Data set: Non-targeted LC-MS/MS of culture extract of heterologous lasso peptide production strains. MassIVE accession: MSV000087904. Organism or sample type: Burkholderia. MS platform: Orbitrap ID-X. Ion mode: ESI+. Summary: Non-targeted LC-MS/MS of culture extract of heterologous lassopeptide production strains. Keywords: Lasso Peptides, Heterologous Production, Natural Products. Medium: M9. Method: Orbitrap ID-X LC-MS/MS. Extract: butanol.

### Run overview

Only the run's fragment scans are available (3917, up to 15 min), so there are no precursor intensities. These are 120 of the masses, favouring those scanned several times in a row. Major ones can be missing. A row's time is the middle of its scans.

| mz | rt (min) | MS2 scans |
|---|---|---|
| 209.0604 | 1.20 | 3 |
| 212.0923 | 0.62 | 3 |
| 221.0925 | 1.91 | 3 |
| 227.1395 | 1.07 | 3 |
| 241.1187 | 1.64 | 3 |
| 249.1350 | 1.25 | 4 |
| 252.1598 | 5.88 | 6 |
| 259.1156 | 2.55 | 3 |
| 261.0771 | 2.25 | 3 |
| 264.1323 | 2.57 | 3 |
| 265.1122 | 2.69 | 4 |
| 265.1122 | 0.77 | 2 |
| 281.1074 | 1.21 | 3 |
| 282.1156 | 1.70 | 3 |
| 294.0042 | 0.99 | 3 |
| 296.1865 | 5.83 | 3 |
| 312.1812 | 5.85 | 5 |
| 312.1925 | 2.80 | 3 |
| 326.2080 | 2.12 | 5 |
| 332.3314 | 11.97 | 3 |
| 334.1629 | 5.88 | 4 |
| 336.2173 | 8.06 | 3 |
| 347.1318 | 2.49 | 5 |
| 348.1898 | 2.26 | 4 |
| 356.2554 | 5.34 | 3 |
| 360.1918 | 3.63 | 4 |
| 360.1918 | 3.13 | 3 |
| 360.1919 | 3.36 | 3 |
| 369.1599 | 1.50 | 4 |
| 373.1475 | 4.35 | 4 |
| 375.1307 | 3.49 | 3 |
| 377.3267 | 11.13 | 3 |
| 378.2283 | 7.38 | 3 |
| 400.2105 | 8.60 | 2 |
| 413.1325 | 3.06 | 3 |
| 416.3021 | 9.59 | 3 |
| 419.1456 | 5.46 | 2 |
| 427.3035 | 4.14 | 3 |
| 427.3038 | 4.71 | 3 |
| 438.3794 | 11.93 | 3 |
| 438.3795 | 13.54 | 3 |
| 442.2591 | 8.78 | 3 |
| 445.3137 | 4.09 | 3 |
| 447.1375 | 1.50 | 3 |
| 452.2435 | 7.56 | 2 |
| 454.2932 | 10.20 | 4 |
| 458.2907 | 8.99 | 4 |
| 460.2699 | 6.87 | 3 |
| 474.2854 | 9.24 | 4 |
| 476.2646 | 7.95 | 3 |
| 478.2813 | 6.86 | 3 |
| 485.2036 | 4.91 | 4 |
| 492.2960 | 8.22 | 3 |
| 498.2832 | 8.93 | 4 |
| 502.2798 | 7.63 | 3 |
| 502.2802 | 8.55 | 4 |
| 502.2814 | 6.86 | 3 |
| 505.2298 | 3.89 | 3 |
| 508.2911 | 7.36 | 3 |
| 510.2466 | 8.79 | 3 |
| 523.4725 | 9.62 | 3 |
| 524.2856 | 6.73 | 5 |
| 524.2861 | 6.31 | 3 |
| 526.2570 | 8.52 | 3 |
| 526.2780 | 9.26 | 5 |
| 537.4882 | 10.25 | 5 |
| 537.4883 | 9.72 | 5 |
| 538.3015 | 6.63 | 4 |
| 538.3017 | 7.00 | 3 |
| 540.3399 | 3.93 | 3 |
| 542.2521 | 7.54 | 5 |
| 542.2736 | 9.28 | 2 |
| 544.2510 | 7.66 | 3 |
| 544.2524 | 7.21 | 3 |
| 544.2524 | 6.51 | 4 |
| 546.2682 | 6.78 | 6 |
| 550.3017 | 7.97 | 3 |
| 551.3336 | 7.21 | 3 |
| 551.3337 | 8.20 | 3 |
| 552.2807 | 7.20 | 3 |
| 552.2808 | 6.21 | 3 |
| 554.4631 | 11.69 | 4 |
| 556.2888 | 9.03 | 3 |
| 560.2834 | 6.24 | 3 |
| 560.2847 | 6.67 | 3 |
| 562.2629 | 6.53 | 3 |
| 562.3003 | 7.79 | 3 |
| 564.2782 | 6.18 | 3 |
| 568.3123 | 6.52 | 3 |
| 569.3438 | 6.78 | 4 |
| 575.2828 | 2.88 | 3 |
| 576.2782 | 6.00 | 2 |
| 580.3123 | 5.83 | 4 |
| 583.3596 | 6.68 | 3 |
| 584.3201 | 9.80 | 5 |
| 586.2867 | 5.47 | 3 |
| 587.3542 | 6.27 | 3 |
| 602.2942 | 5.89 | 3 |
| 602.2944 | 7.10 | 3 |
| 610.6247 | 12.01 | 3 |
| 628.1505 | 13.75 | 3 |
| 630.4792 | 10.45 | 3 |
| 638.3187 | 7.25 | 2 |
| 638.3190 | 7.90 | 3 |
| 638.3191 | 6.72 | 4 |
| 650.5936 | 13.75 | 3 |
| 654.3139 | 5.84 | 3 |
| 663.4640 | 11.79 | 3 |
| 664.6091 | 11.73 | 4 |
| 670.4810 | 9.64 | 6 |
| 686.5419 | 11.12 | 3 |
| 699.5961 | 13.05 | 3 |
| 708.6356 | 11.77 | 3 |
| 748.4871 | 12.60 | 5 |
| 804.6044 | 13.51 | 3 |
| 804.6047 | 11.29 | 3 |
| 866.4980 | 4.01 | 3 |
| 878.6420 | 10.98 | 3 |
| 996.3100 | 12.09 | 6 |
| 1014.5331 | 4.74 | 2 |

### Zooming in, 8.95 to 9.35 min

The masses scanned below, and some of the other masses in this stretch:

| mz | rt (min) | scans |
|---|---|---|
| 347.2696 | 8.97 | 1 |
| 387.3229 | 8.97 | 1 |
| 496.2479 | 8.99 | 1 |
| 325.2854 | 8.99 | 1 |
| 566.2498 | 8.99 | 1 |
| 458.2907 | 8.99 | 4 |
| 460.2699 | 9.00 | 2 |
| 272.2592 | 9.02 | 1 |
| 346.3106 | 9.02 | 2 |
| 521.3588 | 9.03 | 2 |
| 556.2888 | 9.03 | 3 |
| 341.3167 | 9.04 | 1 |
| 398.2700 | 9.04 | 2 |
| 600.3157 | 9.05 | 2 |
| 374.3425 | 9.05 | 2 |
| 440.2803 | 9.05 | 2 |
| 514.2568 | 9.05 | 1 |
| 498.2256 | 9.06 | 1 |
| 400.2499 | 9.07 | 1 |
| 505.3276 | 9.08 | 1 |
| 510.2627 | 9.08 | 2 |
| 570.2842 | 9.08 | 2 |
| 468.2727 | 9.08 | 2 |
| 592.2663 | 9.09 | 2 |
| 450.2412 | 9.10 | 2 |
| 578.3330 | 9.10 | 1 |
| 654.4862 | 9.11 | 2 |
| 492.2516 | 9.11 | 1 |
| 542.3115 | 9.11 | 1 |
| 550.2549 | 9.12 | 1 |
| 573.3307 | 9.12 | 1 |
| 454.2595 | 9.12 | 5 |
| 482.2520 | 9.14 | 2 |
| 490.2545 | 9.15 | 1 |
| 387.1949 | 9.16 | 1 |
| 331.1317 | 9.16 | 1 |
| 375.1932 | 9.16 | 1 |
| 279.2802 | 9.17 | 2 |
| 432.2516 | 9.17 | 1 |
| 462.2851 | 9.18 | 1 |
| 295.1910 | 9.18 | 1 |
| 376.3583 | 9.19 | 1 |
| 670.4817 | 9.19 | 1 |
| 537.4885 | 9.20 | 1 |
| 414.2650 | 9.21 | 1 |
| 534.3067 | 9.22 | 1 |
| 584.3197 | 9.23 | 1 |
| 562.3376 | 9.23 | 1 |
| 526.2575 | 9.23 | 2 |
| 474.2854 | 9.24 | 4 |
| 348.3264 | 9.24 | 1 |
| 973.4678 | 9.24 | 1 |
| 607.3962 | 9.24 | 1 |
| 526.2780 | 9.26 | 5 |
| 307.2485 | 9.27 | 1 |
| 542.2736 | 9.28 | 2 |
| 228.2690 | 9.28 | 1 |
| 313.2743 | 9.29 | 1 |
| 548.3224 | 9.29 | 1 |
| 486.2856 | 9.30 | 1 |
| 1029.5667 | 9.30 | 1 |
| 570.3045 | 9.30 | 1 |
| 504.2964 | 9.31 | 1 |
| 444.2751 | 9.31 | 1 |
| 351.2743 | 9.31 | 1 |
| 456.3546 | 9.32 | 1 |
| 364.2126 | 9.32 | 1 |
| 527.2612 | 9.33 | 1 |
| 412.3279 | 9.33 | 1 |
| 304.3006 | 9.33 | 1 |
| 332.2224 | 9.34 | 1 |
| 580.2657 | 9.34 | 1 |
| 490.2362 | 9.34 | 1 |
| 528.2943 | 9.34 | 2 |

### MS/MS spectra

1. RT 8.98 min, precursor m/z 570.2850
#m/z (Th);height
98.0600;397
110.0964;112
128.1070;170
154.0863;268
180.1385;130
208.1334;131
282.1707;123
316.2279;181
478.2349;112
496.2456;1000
Ion formula probably C27H44N3O8S+. This spectrum alone may not be enough to confirm it.
Peak assignments: 98.0600 C5H8NO+ | 110.0964 C7H12N+ | 128.1070 C7H14NO+ | 154.0863 C8H12NO2+ | 180.1385 C11H18NO+ | 208.1334 C12H18NO2+ | 282.1707 C15H24NO4+ | 316.2279 C20H30NO2+ | 496.2456 C24H38N3O6S+ loss of C3H6O2

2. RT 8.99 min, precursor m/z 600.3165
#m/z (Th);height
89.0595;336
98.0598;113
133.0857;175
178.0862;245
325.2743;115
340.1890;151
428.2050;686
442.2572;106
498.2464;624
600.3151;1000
Ion C31H47NNaO9+, likely [M+Na]+ of C31H47NO9; structure open.
Peak assignments: 98.0598 C5H8NO+ | 178.0862 C10H12NO2+ | 325.2743 C20H37O3+ | 340.1890 C19H27NNaO3+ | 600.3151 C31H47NNaO9+ (precursor)

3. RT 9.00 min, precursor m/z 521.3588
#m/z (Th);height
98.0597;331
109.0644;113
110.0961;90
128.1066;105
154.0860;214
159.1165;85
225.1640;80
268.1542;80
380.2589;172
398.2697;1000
Ion formula probably C29H49N2O6+.

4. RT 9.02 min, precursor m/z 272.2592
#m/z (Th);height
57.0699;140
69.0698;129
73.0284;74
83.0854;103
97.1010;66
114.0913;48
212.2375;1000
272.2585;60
Ion C16H34NO2+, likely [M+H]+ of C16H33NO2; structure open. Likely class: Carboxylic acids and derivatives.
Peak assignments: 57.0699 C4H9+ | 69.0698 C5H9+ | 73.0284 C3H5O2+ loss of C13H29N | 83.0854 C6H11+ loss of C10H23NO2 | 97.1010 C7H13+ loss of C9H21NO2 | 114.0913 C6H12NO+ loss of C10H22O | 212.2375 C14H30N+ loss of C2H4O2 | 272.2585 C16H34NO2+ (precursor)

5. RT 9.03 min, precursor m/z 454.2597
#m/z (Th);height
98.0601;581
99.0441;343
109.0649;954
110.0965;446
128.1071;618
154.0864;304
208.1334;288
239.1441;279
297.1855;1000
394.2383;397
Tentatively C=C1CC2(CO2)C(O)C(C=CC(C)=CCC2OC(C)C(NC(=O)C=CC(C)OC(C)=O)CC2C)O1 or a related isomer (C27H39NO7, [M+H-2H2O]+).
Peak assignments: 98.0601 C5H8NO+ | 99.0441 C5H7O2+ | 109.0649 C7H9O+ | 110.0965 C7H12N+ | 128.1071 C7H14NO+ | 154.0864 C8H12NO2+ | 208.1334 C12H18NO2+ | 297.1855 C20H25O2+ loss of C7H11NO3 | 394.2383 C25H32NO3+ loss of C2H4O2
Ranked candidates for C27H39NO7 [M+H-2H2O]+: C=C1CC2(CO2)C(O)C(C=CC(C)=CCC2OC(C)C(NC(=O)C=CC(C)OC(C)=O)CC2C)O1, p=0.32 | not listed, p=0.68

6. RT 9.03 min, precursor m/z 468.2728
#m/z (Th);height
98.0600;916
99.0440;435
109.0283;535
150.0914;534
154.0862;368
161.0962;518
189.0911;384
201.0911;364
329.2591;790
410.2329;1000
Ion formula C21H43NO8P+; adduct and structure open. A better scan would help confirm this.
Peak assignments: 98.0600 C5H8NO+ | 99.0440 C5H7O2+ | 109.0283 C6H5O2+ | 150.0914 C9H12NO+ | 154.0862 C8H12NO2+ | 161.0962 C11H13O+ | 189.0911 C12H13O2+ | 201.0911 C13H13O2+

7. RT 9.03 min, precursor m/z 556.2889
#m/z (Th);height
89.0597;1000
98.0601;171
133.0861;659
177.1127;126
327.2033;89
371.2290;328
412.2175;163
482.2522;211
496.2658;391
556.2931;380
Ion C29H43NNaO8+, likely [M+Na]+ of C29H43NO8; structure open. A better scan would help confirm this.
Peak assignments: 98.0601 C5H8NO+ | 496.2658 C27H39NNaO6+ loss of C2H4O2 | 556.2931 C29H43NNaO8+ (precursor)

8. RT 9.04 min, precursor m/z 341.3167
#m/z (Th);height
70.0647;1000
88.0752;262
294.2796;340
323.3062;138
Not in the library, but it fragments like FA 16:1 amide of ornithine offset by -27.9949 = -CO. (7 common, 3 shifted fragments) That gives C20H40N2O2 ([M+H]+). Treat the relationship as a lead only.
Peak assignments: 70.0647 C4H8N+ | 88.0752 C4H10NO+

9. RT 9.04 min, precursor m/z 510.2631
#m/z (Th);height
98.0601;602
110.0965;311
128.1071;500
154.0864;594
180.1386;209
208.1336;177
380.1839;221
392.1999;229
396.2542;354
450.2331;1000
Ion C27H41ClNO6+, likely [M+H]+ of C27H40ClNO6; structure open.
Peak assignments: 98.0601 C5H8NO+ | 110.0965 C7H12N+ | 128.1071 C7H14NO+ | 154.0864 C8H12NO2+ | 180.1386 C11H18NO+ | 208.1336 C12H18NO2+ | 380.1839 C17H31ClNO6+ loss of C10H10 | 392.1999 C22H31ClNO3+ loss of C5H10O3 | 396.2542 C25H34NO3+

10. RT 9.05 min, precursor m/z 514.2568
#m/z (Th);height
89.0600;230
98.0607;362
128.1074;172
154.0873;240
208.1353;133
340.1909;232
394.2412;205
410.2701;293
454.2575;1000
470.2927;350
Fragments with one fitting formula: 128.1074 C7H14NO+, 98.0607 C5H8NO+, 89.0600 C4H9O2+. Often a marker: 89.0600 (polyethylene glycol unit); isomers are possible.

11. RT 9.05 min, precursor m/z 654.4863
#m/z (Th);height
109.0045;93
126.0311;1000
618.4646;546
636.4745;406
Ion C37H69NO6P+, likely [M+H]+ of C37H68NO6P; structure open. Likely class: Prenol lipids.
Peak assignments: 109.0045 C2H6O3P+ | 126.0311 C2H9NO3P+ | 618.4646 C37H65NO4P+ loss of 2 H2O | 636.4745 C37H67NO5P+ loss of H2O
Ranked candidates for C37H68NO6P [M+H]+: CC(CCC(O)C(O)C(O)COP(=O)(O)CCN)C1CCC2(C)C1CCC1(C)C2CCC2C3(C)CCCC(C)(C)C3CCC21C (in silico), p=0.14 | not listed, p=0.86

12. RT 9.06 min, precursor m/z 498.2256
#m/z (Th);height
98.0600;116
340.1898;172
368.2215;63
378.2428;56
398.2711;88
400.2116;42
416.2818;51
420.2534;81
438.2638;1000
Ion formula C26H37KNO6+; adduct and structure open. Another ion of the same compound would help confirm this. Much of the strong signal is not assigned to this ion.

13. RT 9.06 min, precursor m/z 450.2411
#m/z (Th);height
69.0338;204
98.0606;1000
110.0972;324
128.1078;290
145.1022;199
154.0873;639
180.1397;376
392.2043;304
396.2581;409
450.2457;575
Fragments with one fitting formula: 98.0606 C5H8NO+, 69.0338 C4H5O+.

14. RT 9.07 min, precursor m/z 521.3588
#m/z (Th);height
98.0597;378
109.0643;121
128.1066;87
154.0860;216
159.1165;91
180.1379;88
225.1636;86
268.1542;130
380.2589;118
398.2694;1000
Ion formula probably C29H49N2O6+.

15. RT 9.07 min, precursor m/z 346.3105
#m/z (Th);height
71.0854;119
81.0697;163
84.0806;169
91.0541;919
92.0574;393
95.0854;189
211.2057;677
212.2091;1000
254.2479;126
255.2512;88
Ion C23H40NO+, likely [M]+ of C23H40NO; structure open.
Peak assignments: 71.0854 C5H11+ | 81.0697 C6H9+ | 84.0806 C5H10N+ | 91.0541 C7H7+ | 95.0854 C7H11+ | 211.2057 C14H27O+ loss of C9H13N | 254.2479 C16H32NO+ loss of C7H8
Ranked candidates for C23H40NO [M]+: CCCCCCCCCC(=O)CCCC[N+](C)(C)Cc1ccccc1 (in silico), p=0.19 | not listed, p=0.81

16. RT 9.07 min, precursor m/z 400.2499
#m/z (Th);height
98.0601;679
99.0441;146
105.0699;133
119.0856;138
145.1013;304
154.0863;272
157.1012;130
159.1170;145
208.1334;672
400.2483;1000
Ion formula C24H34NO4+; adduct and structure open.
Peak assignments: 98.0601 C5H8NO+ | 99.0441 C5H7O2+ | 105.0699 C8H9+ | 119.0856 C9H11+ | 145.1013 C11H13+ | 154.0863 C8H12NO2+ | 157.1012 C12H13+ | 159.1170 C12H15+ | 208.1334 C12H18NO2+ loss of C12H16O2 | 400.2483 C24H34NO4+ (precursor)
Ranked candidates for C24H35NO5 [M+H-H2O]+: CC(C=CC1CC(C)=CC(=O)O1)=CCC1OC(C)C(NC(=O)C=CC(C)O)CC1C (in silico), p=0.13 | CC(C=C=C1CC2(CCO1)CO2)=CCC1OC(C)C(NC(=O)C=CC(C)O)CC1C, p=0.07 | not listed, p=0.80

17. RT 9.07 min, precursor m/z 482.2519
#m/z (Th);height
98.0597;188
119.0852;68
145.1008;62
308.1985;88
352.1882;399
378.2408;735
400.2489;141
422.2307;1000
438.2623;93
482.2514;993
Tentatively Spliceostatin E, CC(=O)OC(C)C=CC(=O)NC1CC(C)C(CC=C(C)C=CC2CC(C)=CC(=O)O2)OC1C (C26H37NO6, [M+Na]+).
Peak assignments: 98.0597 C5H8NO+ | 119.0852 C9H11+ | 145.1008 C11H13+ | 308.1985 C19H27NNaO+ loss of C7H10O5 | 352.1882 C20H27NNaO3+ loss of C6H10O3 | 400.2489 C24H34NO4+ loss of C2H3NaO2 | 422.2307 C24H33NNaO4+ loss of C2H4O2 | 438.2623 C25H37NNaO4+ loss of CO2 | 482.2514 C26H37NNaO6+ (precursor)
Ranked candidates for C26H37NO6 [M+Na]+: Spliceostatin E, CC(=O)OC(C)C=CC(=O)NC1CC(C)C(CC=C(C)C=CC2CC(C)=CC(=O)O2)OC1C, p=0.66 | not listed, p=0.34

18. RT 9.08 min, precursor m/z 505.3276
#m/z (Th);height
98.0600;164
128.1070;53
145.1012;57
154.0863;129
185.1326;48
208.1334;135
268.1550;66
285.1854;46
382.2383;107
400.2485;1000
Ion C28H45N2O6+, likely [M+NH4]+ of C28H41NO6; structure open.
Peak assignments: 98.0600 C5H8NO+ | 128.1070 C7H14NO+ | 145.1012 C11H13+ | 154.0863 C8H12NO2+ | 185.1326 C14H17+ | 208.1334 C12H18NO2+ | 268.1550 C14H22NO4+ | 285.1854 C19H25O2+ | 400.2485 C24H34NO4+ loss of C4H11NO2
Ranked candidates for C28H41NO6 [M+NH4]+: CC(C=CC1CC(C)=CC(=O)O1)=CCC1OC(C)C(NC(=O)C=CC(C)OC(=O)C(C)C)CC1C (in silico), p=0.12 | not listed, p=0.88

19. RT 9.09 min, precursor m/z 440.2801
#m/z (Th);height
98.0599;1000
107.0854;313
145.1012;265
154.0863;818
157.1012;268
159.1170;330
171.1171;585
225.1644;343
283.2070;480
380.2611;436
Ion formula C27H38NO4+; adduct and structure open.
Peak assignments: 98.0599 C5H8NO+ | 107.0854 C8H11+ | 145.1012 C11H13+ | 154.0863 C8H12NO2+ | 157.1012 C12H13+ | 159.1170 C12H15+ | 171.1171 C13H15+ | 225.1644 C17H21+

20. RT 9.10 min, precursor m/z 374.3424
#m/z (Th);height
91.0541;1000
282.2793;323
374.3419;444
Ion C25H44NO+, likely [M]+ of C25H44NO; structure open. Likely class: Benzene and substituted derivatives.
Peak assignments: 91.0541 C7H7+ | 282.2793 C18H36NO+ loss of C7H8 | 374.3419 C25H44NO+ (precursor)
Ranked candidates for C25H44NO [M]+: benzyl-hexadecanoyl-dimethylazanium, CCCCCCCCCCCCCCCC(=O)[N+](C)(C)Cc1ccccc1, p=0.49 | CC(=O)CCCCCCCCCCCCCC[N+](C)(C)Cc1ccccc1 (in silico), p=0.04 | not listed, p=0.47

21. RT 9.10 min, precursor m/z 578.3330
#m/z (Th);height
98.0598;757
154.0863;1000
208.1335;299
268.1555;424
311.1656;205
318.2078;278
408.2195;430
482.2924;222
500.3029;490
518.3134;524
Elutes with scan 2, and together they fit one molecule, C31H47NO9, as [M+Na]+ there and [M+H]+ here. The ion is then C31H48NO9+.
Peak assignments: 98.0598 C5H8NO+ | 154.0863 C8H12NO2+ | 208.1335 C12H18NO2+ | 268.1555 C14H22NO4+ | 311.1656 C23H21N+• | 518.3134 C29H44NO7+ loss of C2H4O2

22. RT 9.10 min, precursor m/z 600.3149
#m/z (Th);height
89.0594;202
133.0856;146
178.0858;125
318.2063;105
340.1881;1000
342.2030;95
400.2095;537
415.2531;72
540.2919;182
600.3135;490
Tentatively CC(=O)OC(C)C=CC(=O)NC1CC(C)C(CC=C(C)C=CC2OC(CC(=O)CCCO)CC3(CO3)C2O)OC1C or a related isomer (C31H47NO9, [M+Na]+). Likely class: Organooxygen compounds.
Peak assignments: 178.0858 C10H12NO2+ | 318.2063 C19H28NO3+ | 340.1881 C19H27NNaO3+ | 342.2030 C19H29NNaO3+ | 400.2095 C21H31NNaO5+ | 540.2919 C29H43NNaO7+ loss of C2H4O2 | 600.3135 C31H47NNaO9+ (precursor)
Ranked candidates for C31H47NO9 [M+Na]+: CC(=O)OC(C)C=CC(=O)NC1CC(C)C(CC=C(C)C=CC2OC(CC(=O)CCCO)CC3(CO3)C2O)OC1C, p=0.40 | not listed, p=0.60

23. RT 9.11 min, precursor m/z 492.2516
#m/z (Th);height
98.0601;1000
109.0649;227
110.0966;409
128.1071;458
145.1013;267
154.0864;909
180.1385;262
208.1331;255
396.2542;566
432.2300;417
Appears at about the same time as scan 9, and together they fit one molecule, C27H40ClNO6, as [M+H]+ there and [M+H-H2O]+ here. That would make the ion C27H39ClNO5+.
Peak assignments: 98.0601 C5H8NO+ | 109.0649 C7H9O+ | 110.0966 C7H12N+ | 128.1071 C7H14NO+ | 145.1013 C11H13+ | 154.0864 C8H12NO2+ | 180.1385 C11H18NO+ | 208.1331 C12H18NO2+ | 396.2542 C25H34NO3+ loss of C2H5ClO2 | 432.2300 C25H35ClNO3+ loss of C2H4O2

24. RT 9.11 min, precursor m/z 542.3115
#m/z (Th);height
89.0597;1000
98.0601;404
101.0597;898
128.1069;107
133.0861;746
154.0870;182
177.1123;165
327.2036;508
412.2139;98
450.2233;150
Fragments with one fitting formula: 133.0861 C6H13O3+, 128.1069 C7H14NO+, 101.0597 C5H9O2+, 98.0601 C5H8NO+, 89.0597 C4H9O2+. Often a marker: 133.0861 (polyethylene glycol unit), 89.0597 (polyethylene glycol unit); isomers are possible.

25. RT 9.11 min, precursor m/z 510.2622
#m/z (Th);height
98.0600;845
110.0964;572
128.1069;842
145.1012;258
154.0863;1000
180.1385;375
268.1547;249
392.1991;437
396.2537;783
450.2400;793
Ion C27H41ClNO6+, likely [M+H]+ of C27H40ClNO6; structure open.
Peak assignments: 98.0600 C5H8NO+ | 110.0964 C7H12N+ | 128.1069 C7H14NO+ | 145.1012 C11H13+ | 154.0863 C8H12NO2+ | 180.1385 C11H18NO+ | 268.1547 C14H22NO4+ | 392.1991 C22H31ClNO3+ loss of C5H10O3 | 396.2537 C25H34NO3+ | 450.2400 C25H37ClNO4+ loss of C2H4O2

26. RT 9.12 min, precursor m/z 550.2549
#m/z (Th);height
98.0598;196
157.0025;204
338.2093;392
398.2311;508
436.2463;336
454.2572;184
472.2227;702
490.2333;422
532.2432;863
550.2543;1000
Ion formula probably C27H42ClNNaO7+.
Peak assignments: 98.0598 C5H8NO+ | 157.0025 C5H7ClNaO2+ | 490.2333 C25H38ClNNaO5+ loss of C2H4O2 | 532.2432 C27H40ClNNaO6+ loss of H2O | 550.2543 C27H42ClNNaO7+ (precursor)

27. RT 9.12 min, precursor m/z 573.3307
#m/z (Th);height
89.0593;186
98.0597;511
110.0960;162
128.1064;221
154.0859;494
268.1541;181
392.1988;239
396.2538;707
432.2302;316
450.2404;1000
Fragments with one fitting formula: 110.0960 C7H12N+, 89.0593 C4H9O2+. Often a marker: 89.0593 (polyethylene glycol unit); isomers are possible.

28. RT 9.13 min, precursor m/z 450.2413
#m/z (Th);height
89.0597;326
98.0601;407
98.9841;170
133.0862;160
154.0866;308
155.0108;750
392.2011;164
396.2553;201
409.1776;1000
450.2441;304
Fragments with one fitting formula: 154.0866 C8H12NO2+, 133.0862 C6H13O3+, 98.0601 C5H8NO+, 89.0597 C4H9O2+. Often a marker: 133.0862 (polyethylene glycol unit), 89.0597 (polyethylene glycol unit); isomers are possible.

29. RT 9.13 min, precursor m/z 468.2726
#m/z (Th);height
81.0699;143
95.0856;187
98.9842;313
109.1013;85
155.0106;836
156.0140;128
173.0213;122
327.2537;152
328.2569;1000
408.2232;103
Ion formula C21H43NO8P+; adduct and structure open. Likely class: Glycerophospholipids.
Peak assignments: 81.0699 C6H9+ | 95.0856 C7H11+ | 98.9842 H4O4P+ | 109.1013 C8H13+ | 155.0106 C3H8O5P+ | 173.0213 C3H10O6P+ | 327.2537 C19H35O4+ loss of C2H8NO4P

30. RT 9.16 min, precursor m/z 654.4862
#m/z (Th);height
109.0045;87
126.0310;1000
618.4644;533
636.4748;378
Ion C37H69NO6P+, likely [M+H]+ of C37H68NO6P; structure open.
Peak assignments: 109.0045 C2H6O3P+ | 126.0310 C2H9NO3P+ | 618.4644 C37H65NO4P+ loss of 2 H2O | 636.4748 C37H67NO5P+ loss of H2O
Ranked candidates for C37H68NO6P [M+H]+: CC(CCC(O)C(O)C(O)COP(=O)(O)CCN)C1CCC2(C)C1CCC1(C)C2CCC2C3(C)CCCC(C)(C)C3CCC21C (in silico), p=0.14 | not listed, p=0.86

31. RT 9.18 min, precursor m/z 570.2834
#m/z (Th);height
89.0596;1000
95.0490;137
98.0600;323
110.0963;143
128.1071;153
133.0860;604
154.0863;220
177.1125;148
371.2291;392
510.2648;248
Fragments with one fitting formula: 154.0863 C8H12NO2+, 133.0860 C6H13O3+, 128.1071 C7H14NO+, 110.0963 C7H12N+, 98.0600 C5H8NO+, 95.0490 C6H7O+, 89.0596 C4H9O2+. Often a marker: 133.0860 (polyethylene glycol unit), 89.0596 (polyethylene glycol unit); isomers are possible.

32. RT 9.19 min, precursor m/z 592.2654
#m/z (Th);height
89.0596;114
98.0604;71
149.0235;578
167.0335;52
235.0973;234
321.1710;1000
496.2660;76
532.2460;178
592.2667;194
Fragments with one fitting formula: 98.0604 C5H8NO+, 89.0596 C4H9O2+. Ranked ion formulas (unconfirmed): C28H44NNaO9P+ 0.13.

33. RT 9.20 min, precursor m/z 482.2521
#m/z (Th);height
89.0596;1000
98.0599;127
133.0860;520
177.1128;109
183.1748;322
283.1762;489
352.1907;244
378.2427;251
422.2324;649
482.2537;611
Tentatively Spliceostatin E, CC(=O)OC(C)C=CC(=O)NC1CC(C)C(CC=C(C)C=CC2CC(C)=CC(=O)O2)OC1C (C26H37NO6, [M+Na]+). A better scan would help confirm this.
Peak assignments: 98.0599 C5H8NO+ | 183.1748 C12H23O+ | 352.1907 C22H26NO3+ | 378.2427 C25H32NO2+ | 422.2324 C26H32NO4+ | 482.2537 C26H37NNaO6+ (precursor)
Ranked candidates for C26H37NO6 [M+Na]+: Spliceostatin E, CC(=O)OC(C)C=CC(=O)NC1CC(C)C(CC=C(C)C=CC2CC(C)=CC(=O)O2)OC1C, p=0.54 | not listed, p=0.46

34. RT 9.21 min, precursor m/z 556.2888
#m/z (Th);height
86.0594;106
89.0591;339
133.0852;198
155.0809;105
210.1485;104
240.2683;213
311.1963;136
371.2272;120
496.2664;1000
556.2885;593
Tentatively CC(=O)OC(C)C=CC(=O)NC1CC(C)C(CC=C(C)C=CC2CC3(CC(CC(=O)O)O2)OC3C)OC1C or a related isomer (C29H43NO8, [M+Na]+). Another ion of the same compound would help confirm this.
Peak assignments: 86.0594 C4H8NO+ | 210.1485 C12H20NO2+ | 240.2683 C16H34N+ | 496.2664 C27H39NNaO6+ loss of C2H4O2 | 556.2885 C29H43NNaO8+ (precursor)

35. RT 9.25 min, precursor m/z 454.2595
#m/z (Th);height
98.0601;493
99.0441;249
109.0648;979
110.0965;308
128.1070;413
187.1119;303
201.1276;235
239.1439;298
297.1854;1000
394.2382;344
Tentatively C=C1CC2(CO2)C(O)C(C=CC(C)=CCC2OC(C)C(NC(=O)C=CC(C)OC(C)=O)CC2C)O1 or a related isomer (C27H39NO7, [M+H-2H2O]+).
Peak assignments: 98.0601 C5H8NO+ | 99.0441 C5H7O2+ | 109.0648 C7H9O+ | 110.0965 C7H12N+ | 128.1070 C7H14NO+ | 187.1119 C13H15O+ | 201.1276 C14H17O+ | 239.1439 C17H19O+ | 297.1854 C20H25O2+ loss of C7H11NO3 | 394.2382 C25H32NO3+ loss of C2H4O2
Ranked candidates for C27H39NO7 [M+H-2H2O]+: C=C1CC2(CO2)C(O)C(C=CC(C)=CCC2OC(C)C(NC(=O)C=CC(C)OC(C)=O)CC2C)O1, p=0.32 | not listed, p=0.68

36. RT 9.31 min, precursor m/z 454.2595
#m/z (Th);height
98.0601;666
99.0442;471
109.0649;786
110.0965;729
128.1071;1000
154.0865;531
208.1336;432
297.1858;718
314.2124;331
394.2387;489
Ion formula C27H36NO5+; adduct and structure open.
Peak assignments: 98.0601 C5H8NO+ | 99.0442 C5H7O2+ | 109.0649 C7H9O+ | 110.0965 C7H12N+ | 128.1071 C7H14NO+ | 154.0865 C8H12NO2+ | 208.1336 C12H18NO2+ | 297.1858 C20H25O2+ loss of C7H11NO3 | 314.2124 C20H28NO2+ loss of C7H8O3 | 394.2387 C25H32NO3+ loss of C2H4O2

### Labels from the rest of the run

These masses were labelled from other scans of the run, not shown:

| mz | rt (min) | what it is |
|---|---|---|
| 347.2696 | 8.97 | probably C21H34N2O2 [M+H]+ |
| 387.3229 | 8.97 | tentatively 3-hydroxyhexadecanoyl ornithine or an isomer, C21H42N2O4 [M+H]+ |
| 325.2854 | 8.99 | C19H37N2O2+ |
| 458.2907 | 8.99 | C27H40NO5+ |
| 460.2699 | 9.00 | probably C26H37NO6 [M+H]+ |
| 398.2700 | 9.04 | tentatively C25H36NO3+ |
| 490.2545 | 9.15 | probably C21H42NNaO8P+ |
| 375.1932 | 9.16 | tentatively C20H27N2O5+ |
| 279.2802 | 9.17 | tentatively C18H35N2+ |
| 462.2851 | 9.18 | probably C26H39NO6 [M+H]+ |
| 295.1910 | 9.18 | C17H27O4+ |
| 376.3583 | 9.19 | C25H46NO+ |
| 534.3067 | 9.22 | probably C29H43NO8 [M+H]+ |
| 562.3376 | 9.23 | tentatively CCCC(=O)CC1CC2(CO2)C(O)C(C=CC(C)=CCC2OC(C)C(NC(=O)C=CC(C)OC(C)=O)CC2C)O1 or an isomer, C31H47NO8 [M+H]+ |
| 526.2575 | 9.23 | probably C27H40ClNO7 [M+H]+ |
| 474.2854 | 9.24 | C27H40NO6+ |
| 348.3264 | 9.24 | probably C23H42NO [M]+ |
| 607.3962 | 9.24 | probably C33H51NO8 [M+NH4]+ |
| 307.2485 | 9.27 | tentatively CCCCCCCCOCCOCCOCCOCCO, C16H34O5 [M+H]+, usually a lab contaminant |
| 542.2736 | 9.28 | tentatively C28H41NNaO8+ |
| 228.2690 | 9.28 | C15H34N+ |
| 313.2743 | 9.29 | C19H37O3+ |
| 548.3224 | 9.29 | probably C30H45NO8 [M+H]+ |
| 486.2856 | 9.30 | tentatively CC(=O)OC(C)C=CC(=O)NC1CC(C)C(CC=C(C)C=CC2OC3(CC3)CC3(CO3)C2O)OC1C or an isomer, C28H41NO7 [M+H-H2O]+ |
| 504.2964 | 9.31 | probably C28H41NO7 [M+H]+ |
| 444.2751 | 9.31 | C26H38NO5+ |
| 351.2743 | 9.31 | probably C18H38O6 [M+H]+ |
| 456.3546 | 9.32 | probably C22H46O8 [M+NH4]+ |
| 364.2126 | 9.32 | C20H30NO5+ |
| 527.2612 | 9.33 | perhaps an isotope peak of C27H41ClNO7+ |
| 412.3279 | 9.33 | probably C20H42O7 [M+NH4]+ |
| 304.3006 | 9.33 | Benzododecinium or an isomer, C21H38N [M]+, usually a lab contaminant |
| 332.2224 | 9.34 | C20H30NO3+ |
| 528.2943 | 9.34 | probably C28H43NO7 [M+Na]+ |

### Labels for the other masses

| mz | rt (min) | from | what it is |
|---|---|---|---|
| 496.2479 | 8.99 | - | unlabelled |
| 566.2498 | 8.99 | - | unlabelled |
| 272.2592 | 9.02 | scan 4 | probably C16H33NO2 [M+H]+ |
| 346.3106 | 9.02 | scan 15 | probably C23H40NO [M]+ |
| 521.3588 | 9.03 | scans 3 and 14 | tentatively C29H49N2O6+ |
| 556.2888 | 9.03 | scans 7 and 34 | tentatively CC(=O)OC(C)C=CC(=O)NC1CC(C)C(CC=C(C)C=CC2CC3(CC(CC(=O)O)O2)OC3C)OC1C or an isomer, C29H43NO8 [M+Na]+ |
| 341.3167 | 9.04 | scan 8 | probably C20H40N2O2 [M+H]+ |
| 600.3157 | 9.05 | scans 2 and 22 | tentatively CC(=O)OC(C)C=CC(=O)NC1CC(C)C(CC=C(C)C=CC2OC(CC(=O)CCCO)CC3(CO3)C2O)OC1C or an isomer, C31H47NO9 [M+Na]+ |
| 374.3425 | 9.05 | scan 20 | probably C25H44NO [M]+ |
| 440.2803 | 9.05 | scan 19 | C27H38NO4+ |
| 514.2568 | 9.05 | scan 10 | unlabelled |
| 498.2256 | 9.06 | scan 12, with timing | probably [M+K]+ of the molecule that gives 482.2520 (tentatively Spliceostatin E) |
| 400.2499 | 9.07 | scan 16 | C24H34NO4+ |
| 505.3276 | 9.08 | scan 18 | probably C28H41NO6 [M+NH4]+ |
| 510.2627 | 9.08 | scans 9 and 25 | probably C27H40ClNO6 [M+H]+ |
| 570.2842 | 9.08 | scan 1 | tentatively C27H44N3O8S+ |
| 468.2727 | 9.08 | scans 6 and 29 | probably C21H43NO8P+ |
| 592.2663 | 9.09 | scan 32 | unlabelled |
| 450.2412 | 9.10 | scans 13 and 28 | unlabelled |
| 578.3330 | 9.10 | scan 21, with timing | probably [M+H]+ of the molecule that gives 600.3157 (C31H47NO9) |
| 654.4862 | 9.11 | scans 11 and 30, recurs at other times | probably C37H68NO6P [M+H]+ (perhaps background, or a peak's tail) |
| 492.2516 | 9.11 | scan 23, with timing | probably [M+H-H2O]+ of the molecule that gives 510.2627 (C27H40ClNO6) |
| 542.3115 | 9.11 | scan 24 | unlabelled |
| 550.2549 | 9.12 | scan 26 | tentatively C27H42ClNNaO7+ |
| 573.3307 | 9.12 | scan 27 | unlabelled |
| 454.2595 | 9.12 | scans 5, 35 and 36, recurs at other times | tentatively C=C1CC2(CO2)C(O)C(C=CC(C)=CCC2OC(C)C(NC(=O)C=CC(C)OC(C)=O)CC2C)O1 or an isomer, C27H39NO7 [M+H-2H2O]+ (perhaps background, or a peak's tail) |
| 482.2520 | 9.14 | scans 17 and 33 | tentatively Spliceostatin E, C26H37NO6 [M+Na]+ |
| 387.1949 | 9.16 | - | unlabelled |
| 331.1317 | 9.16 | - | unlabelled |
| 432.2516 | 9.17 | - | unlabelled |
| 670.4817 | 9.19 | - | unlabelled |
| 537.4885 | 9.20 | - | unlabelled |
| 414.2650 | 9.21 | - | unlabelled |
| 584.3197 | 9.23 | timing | probably [M+Na]+ of the molecule that gives 562.3376 (C31H47NO8) |
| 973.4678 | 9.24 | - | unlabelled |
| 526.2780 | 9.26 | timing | probably [M+Na]+ of the molecule that gives 504.2964 (C28H41NO7) |
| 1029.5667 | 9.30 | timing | probably [2M+Na]+ of the molecule that gives 486.2856 (C28H41NO7) |
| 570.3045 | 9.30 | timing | probably [M+Na]+ of the molecule that gives 548.3224 (C30H45NO8) |
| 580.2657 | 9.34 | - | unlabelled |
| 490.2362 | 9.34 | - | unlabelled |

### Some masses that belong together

- At 9.05 min, 2 masses probably come from one molecule, tentatively CC(=O)OC(C)C=CC(=O)NC1CC(C)C(CC=C(C)C=CC2OC(CC(=O)CCCO)CC3(CO3)C2O)OC1C or an isomer (C31H47NO9): 600.3157 [M+Na]+ and 578.3330 [M+H]+.
- At 9.08 min, 2 masses probably come from one molecule, C27H40ClNO6: 510.2627 [M+H]+ and 492.2516 [M+H-H2O]+.
- At 9.14 min, 2 masses probably come from one molecule, tentatively Spliceostatin E (C26H37NO6): 482.2520 [M+Na]+ and 498.2256 [M+K]+.
- At 9.23 min, 2 masses probably come from one molecule, tentatively CCCC(=O)CC1CC2(CO2)C(O)C(C=CC(C)=CCC2OC(C)C(NC(=O)C=CC(C)OC(C)=O)CC2C)O1 or an isomer (C31H47NO8): 562.3376 [M+H]+ and 584.3197 [M+Na]+.
- At 9.29 min, 2 masses probably come from one molecule, C30H45NO8: 548.3224 [M+H]+ and 570.3045 [M+Na]+.
- At 9.30 min, 2 masses probably come from one molecule, tentatively CC(=O)OC(C)C=CC(=O)NC1CC(C)C(CC=C(C)C=CC2OC3(CC3)CC3(CO3)C2O)OC1C or an isomer (C28H41NO7): 486.2856 [M+H-H2O]+ and 1029.5667 [2M+Na]+.
- At 9.31 min, 2 masses probably come from one molecule, C28H41NO7: 504.2964 [M+H]+ and 526.2780 [M+Na]+.